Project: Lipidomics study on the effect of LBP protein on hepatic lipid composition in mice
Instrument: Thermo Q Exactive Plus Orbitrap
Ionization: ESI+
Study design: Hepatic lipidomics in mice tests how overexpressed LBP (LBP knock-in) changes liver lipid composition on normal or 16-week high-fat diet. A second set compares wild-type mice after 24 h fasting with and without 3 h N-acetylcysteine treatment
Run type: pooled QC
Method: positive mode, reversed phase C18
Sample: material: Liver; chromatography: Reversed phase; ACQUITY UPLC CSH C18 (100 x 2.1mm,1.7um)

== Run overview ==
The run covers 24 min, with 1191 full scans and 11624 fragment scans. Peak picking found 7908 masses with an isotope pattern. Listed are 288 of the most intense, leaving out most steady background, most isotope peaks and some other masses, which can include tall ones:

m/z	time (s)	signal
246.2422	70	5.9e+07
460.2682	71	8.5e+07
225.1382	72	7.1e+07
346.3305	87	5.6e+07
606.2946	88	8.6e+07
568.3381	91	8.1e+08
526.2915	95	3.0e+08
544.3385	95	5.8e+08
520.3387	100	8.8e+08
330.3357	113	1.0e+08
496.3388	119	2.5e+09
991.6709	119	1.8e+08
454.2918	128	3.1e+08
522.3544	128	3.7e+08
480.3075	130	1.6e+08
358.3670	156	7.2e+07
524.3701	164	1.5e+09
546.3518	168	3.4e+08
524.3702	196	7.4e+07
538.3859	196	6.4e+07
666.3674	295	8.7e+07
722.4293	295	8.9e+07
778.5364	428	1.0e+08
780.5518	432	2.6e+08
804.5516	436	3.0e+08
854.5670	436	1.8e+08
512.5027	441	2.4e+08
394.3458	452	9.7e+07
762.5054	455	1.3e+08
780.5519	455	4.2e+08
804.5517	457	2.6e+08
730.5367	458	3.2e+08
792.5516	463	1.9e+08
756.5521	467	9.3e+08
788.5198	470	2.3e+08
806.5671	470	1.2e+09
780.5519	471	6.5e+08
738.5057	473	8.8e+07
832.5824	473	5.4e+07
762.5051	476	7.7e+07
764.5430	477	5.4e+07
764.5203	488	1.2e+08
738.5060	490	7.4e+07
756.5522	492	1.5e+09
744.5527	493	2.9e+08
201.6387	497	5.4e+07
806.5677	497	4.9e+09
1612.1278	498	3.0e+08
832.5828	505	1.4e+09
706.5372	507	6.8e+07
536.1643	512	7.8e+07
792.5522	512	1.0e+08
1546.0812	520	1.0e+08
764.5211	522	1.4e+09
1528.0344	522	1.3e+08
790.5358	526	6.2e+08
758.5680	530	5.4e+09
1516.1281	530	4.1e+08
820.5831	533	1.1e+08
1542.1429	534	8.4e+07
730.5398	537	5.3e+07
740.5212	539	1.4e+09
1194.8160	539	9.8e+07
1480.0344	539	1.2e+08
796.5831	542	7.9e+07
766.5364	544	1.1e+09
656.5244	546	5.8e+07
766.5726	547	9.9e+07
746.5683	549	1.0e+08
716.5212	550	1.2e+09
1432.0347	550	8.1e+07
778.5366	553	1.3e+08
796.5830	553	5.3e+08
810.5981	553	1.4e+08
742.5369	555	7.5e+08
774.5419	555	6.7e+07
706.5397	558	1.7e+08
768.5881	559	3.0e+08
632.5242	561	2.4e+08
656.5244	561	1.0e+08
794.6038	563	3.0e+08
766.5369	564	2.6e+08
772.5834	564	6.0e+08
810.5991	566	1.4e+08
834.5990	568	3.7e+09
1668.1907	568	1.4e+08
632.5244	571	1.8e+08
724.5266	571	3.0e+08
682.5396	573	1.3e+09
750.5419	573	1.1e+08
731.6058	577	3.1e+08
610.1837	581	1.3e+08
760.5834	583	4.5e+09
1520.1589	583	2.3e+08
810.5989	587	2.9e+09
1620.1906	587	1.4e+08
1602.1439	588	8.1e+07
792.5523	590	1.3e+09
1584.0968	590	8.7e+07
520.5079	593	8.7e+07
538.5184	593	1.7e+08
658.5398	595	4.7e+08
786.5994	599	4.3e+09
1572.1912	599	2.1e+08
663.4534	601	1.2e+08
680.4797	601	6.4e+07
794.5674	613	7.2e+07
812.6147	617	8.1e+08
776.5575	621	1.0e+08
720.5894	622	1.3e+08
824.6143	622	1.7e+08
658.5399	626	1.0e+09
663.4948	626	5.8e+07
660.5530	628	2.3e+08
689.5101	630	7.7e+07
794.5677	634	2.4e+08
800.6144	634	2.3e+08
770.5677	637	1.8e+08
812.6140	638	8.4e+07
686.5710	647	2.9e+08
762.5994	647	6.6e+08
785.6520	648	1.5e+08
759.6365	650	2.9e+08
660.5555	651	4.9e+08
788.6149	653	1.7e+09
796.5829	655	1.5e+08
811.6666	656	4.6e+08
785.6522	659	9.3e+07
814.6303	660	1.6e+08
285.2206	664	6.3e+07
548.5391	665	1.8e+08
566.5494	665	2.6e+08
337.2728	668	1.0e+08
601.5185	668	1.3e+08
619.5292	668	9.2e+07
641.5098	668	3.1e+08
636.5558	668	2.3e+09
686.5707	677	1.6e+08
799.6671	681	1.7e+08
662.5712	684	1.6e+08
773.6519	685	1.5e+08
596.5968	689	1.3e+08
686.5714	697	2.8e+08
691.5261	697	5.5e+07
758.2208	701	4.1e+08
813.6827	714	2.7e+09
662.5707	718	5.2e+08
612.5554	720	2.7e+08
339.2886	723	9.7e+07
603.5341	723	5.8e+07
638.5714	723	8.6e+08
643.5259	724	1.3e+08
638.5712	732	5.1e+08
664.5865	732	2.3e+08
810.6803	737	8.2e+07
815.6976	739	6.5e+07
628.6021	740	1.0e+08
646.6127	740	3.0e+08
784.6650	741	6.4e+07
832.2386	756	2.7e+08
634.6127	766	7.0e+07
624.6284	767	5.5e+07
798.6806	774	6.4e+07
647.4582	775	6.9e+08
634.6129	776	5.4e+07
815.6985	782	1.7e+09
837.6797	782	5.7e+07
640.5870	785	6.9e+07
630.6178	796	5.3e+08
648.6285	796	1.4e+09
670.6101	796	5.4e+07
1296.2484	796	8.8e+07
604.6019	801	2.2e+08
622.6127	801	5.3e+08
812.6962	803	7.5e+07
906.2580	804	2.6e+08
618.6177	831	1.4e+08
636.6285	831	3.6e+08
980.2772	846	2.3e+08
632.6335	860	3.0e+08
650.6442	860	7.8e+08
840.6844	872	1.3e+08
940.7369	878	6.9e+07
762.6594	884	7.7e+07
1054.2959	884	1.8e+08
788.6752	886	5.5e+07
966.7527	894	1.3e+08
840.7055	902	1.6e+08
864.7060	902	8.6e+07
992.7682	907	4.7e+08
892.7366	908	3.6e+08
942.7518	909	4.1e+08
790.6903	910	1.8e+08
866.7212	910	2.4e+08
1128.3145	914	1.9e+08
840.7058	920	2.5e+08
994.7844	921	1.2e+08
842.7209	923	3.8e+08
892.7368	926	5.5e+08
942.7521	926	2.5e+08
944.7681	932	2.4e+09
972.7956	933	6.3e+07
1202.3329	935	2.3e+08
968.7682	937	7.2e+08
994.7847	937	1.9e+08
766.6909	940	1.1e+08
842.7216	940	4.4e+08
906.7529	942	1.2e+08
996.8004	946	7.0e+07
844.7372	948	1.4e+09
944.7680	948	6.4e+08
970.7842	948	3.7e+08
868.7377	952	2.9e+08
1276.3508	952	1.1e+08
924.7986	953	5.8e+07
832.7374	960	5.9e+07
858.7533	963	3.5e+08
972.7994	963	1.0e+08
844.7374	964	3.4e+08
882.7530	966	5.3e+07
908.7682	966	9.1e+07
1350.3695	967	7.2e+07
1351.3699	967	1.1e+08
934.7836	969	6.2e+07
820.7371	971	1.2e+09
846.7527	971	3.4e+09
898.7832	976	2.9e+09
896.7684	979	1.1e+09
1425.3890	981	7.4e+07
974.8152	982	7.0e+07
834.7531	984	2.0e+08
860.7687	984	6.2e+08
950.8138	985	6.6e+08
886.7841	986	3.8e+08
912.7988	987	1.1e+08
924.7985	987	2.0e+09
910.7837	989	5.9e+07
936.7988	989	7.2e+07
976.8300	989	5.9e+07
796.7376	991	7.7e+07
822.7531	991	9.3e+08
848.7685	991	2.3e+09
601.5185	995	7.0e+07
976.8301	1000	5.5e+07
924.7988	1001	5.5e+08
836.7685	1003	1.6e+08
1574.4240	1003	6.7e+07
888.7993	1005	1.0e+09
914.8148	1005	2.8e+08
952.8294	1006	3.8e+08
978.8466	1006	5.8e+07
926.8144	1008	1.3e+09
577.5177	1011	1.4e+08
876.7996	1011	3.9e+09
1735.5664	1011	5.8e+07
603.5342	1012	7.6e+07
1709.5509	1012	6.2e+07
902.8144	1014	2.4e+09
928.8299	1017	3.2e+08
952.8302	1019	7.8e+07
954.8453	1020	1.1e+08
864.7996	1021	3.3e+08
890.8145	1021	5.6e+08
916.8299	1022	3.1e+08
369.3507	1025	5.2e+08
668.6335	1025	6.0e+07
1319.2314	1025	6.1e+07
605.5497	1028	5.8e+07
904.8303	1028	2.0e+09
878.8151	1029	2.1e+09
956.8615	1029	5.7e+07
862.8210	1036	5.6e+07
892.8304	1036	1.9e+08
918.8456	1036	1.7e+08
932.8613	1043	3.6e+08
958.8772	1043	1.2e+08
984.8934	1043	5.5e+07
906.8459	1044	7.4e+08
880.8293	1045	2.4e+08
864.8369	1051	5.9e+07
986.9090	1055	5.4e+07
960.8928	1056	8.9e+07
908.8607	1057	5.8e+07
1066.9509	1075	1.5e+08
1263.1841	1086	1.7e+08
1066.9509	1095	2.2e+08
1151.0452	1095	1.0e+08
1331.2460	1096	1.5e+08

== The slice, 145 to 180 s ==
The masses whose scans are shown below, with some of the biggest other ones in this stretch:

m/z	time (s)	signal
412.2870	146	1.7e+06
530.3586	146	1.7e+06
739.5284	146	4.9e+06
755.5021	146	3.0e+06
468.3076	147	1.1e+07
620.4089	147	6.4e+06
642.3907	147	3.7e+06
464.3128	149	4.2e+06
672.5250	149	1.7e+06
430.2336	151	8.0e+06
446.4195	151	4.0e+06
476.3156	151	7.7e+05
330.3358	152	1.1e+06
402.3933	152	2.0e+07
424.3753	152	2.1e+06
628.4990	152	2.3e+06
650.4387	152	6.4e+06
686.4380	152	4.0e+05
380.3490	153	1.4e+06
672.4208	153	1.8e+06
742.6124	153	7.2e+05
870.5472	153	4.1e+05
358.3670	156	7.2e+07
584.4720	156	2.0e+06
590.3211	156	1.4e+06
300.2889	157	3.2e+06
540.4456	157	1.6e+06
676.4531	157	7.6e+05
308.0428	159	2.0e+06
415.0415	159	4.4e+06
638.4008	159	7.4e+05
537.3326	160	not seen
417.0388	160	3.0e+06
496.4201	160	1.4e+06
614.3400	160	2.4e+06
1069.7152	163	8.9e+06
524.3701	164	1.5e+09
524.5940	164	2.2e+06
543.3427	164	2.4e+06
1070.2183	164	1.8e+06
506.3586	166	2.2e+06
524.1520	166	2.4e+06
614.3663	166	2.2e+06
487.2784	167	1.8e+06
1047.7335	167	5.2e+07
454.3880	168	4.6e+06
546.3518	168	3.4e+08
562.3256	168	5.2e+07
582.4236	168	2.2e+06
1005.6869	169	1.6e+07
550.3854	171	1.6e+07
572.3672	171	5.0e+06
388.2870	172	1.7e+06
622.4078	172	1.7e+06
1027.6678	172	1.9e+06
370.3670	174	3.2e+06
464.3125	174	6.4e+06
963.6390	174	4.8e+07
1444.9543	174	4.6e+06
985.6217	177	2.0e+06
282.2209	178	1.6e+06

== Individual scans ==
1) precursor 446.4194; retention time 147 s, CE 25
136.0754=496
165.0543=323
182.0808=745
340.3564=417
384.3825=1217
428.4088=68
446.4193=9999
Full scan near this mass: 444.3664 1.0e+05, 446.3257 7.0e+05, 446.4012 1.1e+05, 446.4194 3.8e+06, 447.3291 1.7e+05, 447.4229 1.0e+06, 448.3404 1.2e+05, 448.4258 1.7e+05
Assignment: Tentative composition C26H56NO4+.

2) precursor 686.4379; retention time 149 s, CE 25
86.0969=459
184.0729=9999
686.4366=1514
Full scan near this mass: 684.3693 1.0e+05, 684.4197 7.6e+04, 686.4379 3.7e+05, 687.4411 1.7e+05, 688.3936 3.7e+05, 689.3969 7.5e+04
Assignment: Tentative composition C36H65NO9P+.
Peak assignments: 86.0969 = C5H12N+; 184.0729 = C5H15NO4P+; 686.4366 = precursor

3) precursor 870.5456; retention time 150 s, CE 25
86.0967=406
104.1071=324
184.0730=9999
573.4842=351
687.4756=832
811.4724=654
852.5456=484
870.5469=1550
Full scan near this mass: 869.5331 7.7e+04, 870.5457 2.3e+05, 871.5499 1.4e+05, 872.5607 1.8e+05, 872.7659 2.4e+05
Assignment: Tentative composition C46H81NO12P+.
Peak assignments: 86.0967 = C5H12N+; 184.0730 = C5H15NO4P+; 687.4756 = C41H68O6P+; 870.5469 = precursor
Ranked candidates: CCCCCC(O)C=CC1C(=O)CC(O)C1CCCCCCC(=O)OC(COC(=O)CCCCCCCCc1oc(CCC)c(C)c1C)COP(=O)(O)OCC[N+](C)(C)C as [M+H]+ 15%; CCCCCC(O)C=CC1C(=O)CC(O)C1CCCCCCC(=O)OCC(COP(=O)(O)OCC[N+](C)(C)C)OC(=O)CCCCCCCCc1oc(CCC)c(C)c1C as [M+H]+ 8%; CCC=CCC(C=CC1C2CC(OO2)C1CC=CCCCC(=O)OC(COC(=O)CCCCCCCC=CCCCCCCCC)COP(=O)([O-])OCC[N+](C)(C)C)OO as [M+H]+ 3%; something else 74%

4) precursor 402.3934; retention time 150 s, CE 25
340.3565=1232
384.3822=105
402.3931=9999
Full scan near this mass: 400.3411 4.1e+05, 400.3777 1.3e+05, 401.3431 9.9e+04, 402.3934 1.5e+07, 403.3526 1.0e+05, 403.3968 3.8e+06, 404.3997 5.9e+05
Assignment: The ion is C24H52NO3+.

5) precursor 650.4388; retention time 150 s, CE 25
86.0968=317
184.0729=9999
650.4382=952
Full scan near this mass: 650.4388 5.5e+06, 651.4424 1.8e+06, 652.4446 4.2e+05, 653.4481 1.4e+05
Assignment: A weak lead: PC 25:1;O, C33H64NO9P, [M+H]+.
Peak assignments: 184.0729 = C5H15NO4P+; 650.4382 = precursor

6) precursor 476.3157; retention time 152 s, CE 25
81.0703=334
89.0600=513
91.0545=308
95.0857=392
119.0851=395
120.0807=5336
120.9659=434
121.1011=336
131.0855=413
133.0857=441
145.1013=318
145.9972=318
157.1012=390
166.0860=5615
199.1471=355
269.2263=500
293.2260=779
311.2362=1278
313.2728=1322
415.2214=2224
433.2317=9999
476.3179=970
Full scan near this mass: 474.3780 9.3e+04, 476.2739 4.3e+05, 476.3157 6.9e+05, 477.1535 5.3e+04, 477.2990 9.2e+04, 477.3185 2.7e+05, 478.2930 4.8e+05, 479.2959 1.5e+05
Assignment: Low-mass fragments fit 120.0807 C8H10N+, 89.0600 C4H9O2+. Commonly read as 120.0807 (phenylalanine immonium), though other structures fit. No formula scored well. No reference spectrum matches.

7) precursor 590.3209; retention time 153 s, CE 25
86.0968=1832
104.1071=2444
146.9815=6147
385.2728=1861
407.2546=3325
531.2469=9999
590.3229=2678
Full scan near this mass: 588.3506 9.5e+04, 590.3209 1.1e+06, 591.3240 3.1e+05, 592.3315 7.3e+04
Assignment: The ion is C30H50NNaO7P+.
Peak assignments: 86.0968 = C5H12N+; 104.1071 = C5H14NO+; 146.9815 = C2H5NaO4P+; 407.2546 = C18H41NaO6P+; 590.3229 = precursor

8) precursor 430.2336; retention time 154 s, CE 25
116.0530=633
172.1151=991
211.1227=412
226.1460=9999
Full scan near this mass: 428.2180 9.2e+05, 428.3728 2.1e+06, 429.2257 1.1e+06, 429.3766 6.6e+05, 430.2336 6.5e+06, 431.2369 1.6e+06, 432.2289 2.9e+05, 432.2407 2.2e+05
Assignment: Candidate ion formulas, none certain: C24H36N3S2+ 0.19. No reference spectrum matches.

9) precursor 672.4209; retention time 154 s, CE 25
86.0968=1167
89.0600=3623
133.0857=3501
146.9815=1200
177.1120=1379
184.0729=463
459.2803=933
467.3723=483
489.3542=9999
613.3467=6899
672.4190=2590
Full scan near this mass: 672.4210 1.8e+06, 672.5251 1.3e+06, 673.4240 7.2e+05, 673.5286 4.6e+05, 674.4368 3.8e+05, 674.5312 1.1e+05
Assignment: Elutes with scan 5, and together they fit one molecule, C33H64NO9P, as [M+H]+ there and [M+Na]+ here. A weak lead: PC 25:1;O, C33H64NO9P, [M+Na]+.
Peak assignments: 86.0968 = C5H12N+; 146.9815 = C2H5NaO4P+; 489.3542 = C28H50NaO5+; 613.3467 = C30H55NaO9P+ (C3H9N lost); 672.4190 = precursor

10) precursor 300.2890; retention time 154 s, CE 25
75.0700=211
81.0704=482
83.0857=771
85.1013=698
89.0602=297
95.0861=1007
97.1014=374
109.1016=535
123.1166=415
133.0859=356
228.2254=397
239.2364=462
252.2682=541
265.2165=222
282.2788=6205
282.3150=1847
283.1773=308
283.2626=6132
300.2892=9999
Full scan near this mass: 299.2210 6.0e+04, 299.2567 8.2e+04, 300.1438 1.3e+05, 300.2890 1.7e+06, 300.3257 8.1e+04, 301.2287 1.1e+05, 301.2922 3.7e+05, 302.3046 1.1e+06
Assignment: [M+H]+ of C18H37NO2; probably Palmitoylethanolamide, CCCCCCCCCCCCCCCC(=O)NCCO or a near isomer. Likely class: Organonitrogen compounds.
Peak assignments: 81.0704 = C6H9+; 83.0857 = C6H11+; 85.1013 = C6H13+; 95.0861 = C7H11+; 97.1014 = C7H13+; 109.1016 = C8H13+; 123.1166 = C9H15+; 252.2682 = C17H34N+ (CH4O2 lost); 282.2788 = C18H36NO+ (H2O lost); 283.2626 = C18H35O2+ (NH3 lost); 300.2892 = precursor

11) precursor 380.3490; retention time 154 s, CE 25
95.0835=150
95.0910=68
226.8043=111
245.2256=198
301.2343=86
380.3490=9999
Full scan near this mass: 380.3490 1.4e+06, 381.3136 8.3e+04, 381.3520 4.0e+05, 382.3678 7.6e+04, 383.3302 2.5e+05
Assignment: The ion is C22H47NNaO2+. This ion alone may not settle the call.

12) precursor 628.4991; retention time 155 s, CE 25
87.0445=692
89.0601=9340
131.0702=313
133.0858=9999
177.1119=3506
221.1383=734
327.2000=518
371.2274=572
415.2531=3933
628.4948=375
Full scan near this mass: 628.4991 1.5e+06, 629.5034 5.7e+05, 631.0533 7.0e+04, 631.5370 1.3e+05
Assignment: [M+NH4]+ of C32H66O10; a weak lead is CCCCCCCCCCCCCCOCCOCCOCCOCCOCCOCCOCCOCCOCCO or something close to it.
Peak assignments: 87.0445 = C4H7O2+; 89.0601 = C4H9O2+; 133.0858 = C6H13O3+; 177.1119 = C8H17O4+; 221.1383 = C10H21O5+; 371.2274 = C16H35O9+; 415.2531 = C18H39O10+; 628.4948 = precursor

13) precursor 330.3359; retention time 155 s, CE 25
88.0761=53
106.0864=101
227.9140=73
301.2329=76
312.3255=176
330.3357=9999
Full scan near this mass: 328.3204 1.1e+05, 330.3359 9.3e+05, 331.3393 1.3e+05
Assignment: The ion is C20H44NO2+.
Peak assignments: 88.0761 = C4H10NO+; 106.0864 = C4H12NO2+; 312.3255 = C20H42NO+ (H2O lost); 330.3357 = precursor

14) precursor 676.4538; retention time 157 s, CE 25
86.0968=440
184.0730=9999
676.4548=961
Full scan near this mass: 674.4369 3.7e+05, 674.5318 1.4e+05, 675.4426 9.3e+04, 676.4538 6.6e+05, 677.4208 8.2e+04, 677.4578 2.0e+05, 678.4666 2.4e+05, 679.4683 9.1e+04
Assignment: Tentative composition C35H67NO9P+.
Peak assignments: 86.0968 = C5H12N+; 184.0730 = C5H15NO4P+; 676.4548 = precursor

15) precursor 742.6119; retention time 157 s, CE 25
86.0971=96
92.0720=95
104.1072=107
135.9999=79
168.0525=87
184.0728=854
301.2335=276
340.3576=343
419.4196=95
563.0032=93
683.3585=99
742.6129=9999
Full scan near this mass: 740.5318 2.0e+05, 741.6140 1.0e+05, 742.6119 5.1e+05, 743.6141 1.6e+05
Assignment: Low-mass fragments fit 104.1072 C5H14NO+, 86.0971 C5H12N+. No formula scored well. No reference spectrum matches.

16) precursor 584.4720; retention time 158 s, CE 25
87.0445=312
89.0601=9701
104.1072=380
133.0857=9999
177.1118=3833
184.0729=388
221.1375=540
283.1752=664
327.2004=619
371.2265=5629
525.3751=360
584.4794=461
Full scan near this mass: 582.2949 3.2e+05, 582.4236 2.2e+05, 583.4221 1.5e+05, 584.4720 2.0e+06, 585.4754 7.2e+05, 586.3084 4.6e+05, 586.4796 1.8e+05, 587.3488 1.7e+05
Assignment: [M+NH4]+ of C30H62O9; a weak lead is CCCCCCCCCCCCCCOCCOCCOCCOCCOCCOCCOCCOCCO or something close to it.
Peak assignments: 89.0601 = C4H9O2+; 133.0857 = C6H13O3+; 177.1118 = C8H17O4+; 283.1752 = C12H27O7+; 584.4794 = precursor

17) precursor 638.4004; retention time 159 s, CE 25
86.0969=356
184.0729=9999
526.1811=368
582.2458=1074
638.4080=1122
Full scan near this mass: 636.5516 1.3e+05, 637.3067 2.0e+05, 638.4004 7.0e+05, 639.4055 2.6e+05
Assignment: A weak lead: PC 23:1;O2, C31H60NO10P, [M+H]+.
Peak assignments: 184.0729 = C5H15NO4P+; 638.4080 = precursor

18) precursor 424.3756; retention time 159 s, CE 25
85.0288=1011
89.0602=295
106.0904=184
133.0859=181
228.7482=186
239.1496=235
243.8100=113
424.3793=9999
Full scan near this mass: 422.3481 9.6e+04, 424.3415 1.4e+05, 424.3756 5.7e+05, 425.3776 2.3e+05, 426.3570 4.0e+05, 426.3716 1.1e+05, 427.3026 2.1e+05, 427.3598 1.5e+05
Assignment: The ion is C24H51NNaO3+. This ion alone may not settle the call.
Peak assignments: 85.0288 = C4H5O2+; 424.3793 = precursor

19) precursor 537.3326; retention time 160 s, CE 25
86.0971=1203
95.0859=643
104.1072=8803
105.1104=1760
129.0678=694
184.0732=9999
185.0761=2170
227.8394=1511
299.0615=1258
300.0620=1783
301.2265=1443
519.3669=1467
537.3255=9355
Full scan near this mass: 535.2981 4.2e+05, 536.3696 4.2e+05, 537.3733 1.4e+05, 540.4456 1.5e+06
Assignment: Low-mass fragments fit 104.1072 C5H14NO+, 95.0859 C7H11+, 86.0971 C5H12N+. Commonly read as 104.1072 (choline), though other structures fit. No formula scored well. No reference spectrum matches.

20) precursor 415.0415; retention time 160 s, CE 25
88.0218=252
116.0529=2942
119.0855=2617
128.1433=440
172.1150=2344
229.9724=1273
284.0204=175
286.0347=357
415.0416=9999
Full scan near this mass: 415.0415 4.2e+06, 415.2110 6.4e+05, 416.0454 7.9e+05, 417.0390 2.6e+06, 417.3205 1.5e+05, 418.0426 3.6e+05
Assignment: Low-mass fragments fit 128.1433 C8H18N+, 119.0855 C9H11+. No formula scored well. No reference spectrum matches.

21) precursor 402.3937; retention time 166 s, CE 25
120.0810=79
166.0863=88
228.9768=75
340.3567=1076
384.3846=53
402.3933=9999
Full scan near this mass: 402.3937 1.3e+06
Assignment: Likely formula C24H51NO3 ([M+H]+, ion C24H52NO3+).
Peak assignments: 340.3567 = C22H46NO+ (C2H6O2 lost); 384.3846 = C24H50NO2+ (H2O lost); 402.3933 = precursor
Ranked candidates for C24H51NO3 [M+H]+: 2-[2-(2-hydroxyethoxy)ethyl-octadecylamino]ethanol, CCCCCCCCCCCCCCCCCCN(CCO)CCOCCO 11%; something else 89%

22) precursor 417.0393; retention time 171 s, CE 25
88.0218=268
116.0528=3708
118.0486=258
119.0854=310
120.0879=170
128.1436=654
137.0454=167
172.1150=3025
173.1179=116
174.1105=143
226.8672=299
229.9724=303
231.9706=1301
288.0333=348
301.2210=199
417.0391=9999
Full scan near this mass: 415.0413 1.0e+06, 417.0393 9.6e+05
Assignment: Low-mass fragments fit 128.1436 C8H18N+, 119.0854 C9H11+. No formula scored well. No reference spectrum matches.

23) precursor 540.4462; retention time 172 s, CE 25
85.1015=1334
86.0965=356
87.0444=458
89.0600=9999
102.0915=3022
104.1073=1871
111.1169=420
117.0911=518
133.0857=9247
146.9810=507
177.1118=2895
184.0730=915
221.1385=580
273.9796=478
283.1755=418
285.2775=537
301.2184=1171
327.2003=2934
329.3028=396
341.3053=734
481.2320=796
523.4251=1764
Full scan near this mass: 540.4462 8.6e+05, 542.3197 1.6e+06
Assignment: The ion is C28H62NO8+.
Peak assignments: 85.1015 = C6H13+; 87.0444 = C4H7O2+; 111.1169 = C8H15+; 117.0911 = C6H13O2+; 283.1755 = C12H27O7+

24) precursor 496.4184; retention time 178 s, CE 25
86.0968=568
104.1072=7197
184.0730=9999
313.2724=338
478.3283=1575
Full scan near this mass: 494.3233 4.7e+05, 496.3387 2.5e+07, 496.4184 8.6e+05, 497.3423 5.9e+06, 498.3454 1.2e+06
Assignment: Low-mass fragments fit 104.1072 C5H14NO+, 86.0968 C5H12N+. Commonly read as 104.1072 (choline), though other structures fit. No formula scored well. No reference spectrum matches. The spectrum may be mixed.

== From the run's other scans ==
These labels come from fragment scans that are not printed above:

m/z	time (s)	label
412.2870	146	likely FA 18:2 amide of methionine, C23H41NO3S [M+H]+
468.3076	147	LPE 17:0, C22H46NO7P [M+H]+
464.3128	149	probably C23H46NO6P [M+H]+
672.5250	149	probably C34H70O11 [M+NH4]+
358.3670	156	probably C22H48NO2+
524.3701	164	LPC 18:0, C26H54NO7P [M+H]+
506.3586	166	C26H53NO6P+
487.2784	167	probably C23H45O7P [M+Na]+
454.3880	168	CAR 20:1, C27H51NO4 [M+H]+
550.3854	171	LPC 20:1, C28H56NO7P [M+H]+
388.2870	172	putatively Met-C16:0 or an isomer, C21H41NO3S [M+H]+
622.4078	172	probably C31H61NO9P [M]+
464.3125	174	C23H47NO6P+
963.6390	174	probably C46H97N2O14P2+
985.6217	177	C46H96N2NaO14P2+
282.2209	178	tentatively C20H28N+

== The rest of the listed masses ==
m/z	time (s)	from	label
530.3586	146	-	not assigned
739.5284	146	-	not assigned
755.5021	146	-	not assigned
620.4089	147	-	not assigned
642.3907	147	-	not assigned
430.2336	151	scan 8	not assigned
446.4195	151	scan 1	tentatively C26H56NO4+
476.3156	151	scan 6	not assigned
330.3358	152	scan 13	C20H44NO2+
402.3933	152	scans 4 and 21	probably C24H51NO3 [M+H]+
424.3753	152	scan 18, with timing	probably [M+Na]+ of the molecule that gives 402.3933 (C24H51NO3)
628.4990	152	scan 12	tentatively CCCCCCCCCCCCCCOCCOCCOCCOCCOCCOCCOCCOCCOCCO or an isomer, C32H66O10 [M+NH4]+, usually a lab contaminant
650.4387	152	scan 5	tentatively PC 25:1;O, C33H64NO9P [M+H]+
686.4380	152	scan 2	tentatively C36H65NO9P+
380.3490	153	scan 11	probably C22H47NNaO2+
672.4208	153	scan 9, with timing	probably [M+Na]+ of the molecule that gives 650.4387 (tentatively PC 25:1;O)
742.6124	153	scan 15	not assigned
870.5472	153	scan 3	tentatively C46H81NO12P+
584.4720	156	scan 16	tentatively CCCCCCCCCCCCCCOCCOCCOCCOCCOCCOCCOCCOCCO or an isomer, C30H62O9 [M+NH4]+, usually a lab contaminant
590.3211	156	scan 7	C30H50NNaO7P+
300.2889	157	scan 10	likely Palmitoylethanolamide or an isomer, C18H37NO2 [M+H]+
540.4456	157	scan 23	C28H62NO8+
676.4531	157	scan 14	tentatively C35H67NO9P+
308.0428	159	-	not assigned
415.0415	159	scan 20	not assigned
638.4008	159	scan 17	tentatively PC 23:1;O2, C31H60NO10P [M+H]+
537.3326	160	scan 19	not assigned
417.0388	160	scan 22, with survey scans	probably an isotope peak of 415.0415
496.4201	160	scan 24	not assigned
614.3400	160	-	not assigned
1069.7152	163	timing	probably [2M+Na]+ of the molecule that gives 524.3701 (LPC 18:0)
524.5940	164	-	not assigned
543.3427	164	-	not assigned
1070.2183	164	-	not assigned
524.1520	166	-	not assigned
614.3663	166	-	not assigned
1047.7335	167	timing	probably [2M+H]+ of the molecule that gives 524.3701 (LPC 18:0)
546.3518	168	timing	probably [M+Na]+ of the molecule that gives 524.3701 (LPC 18:0)
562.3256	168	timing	probably [M+K]+ of the molecule that gives 524.3701 (LPC 18:0)
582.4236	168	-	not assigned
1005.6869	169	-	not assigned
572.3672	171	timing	probably [M+Na]+ of the molecule that gives 550.3854 (LPC 20:1)
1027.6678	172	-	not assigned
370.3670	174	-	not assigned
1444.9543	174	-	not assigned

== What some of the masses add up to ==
- At 152 s, 2 masses probably come from one molecule, tentatively PC 25:1;O (C33H64NO9P): 650.4387 [M+H]+ and 672.4208 [M+Na]+.
- At 152 s, 2 masses probably come from one molecule, C24H51NO3: 402.3933 [M+H]+ and 424.3753 [M+Na]+.
- At 164 s, 5 masses probably come from one molecule, LPC 18:0 (C26H54NO7P): 524.3701 [M+H]+, 546.3518 [M+Na]+, 562.3256 [M+K]+, 1047.7335 [2M+H]+ and 1069.7152 [2M+Na]+.
- At 171 s, 2 masses probably come from one molecule, LPC 20:1 (C28H56NO7P): 550.3854 [M+H]+ and 572.3672 [M+Na]+.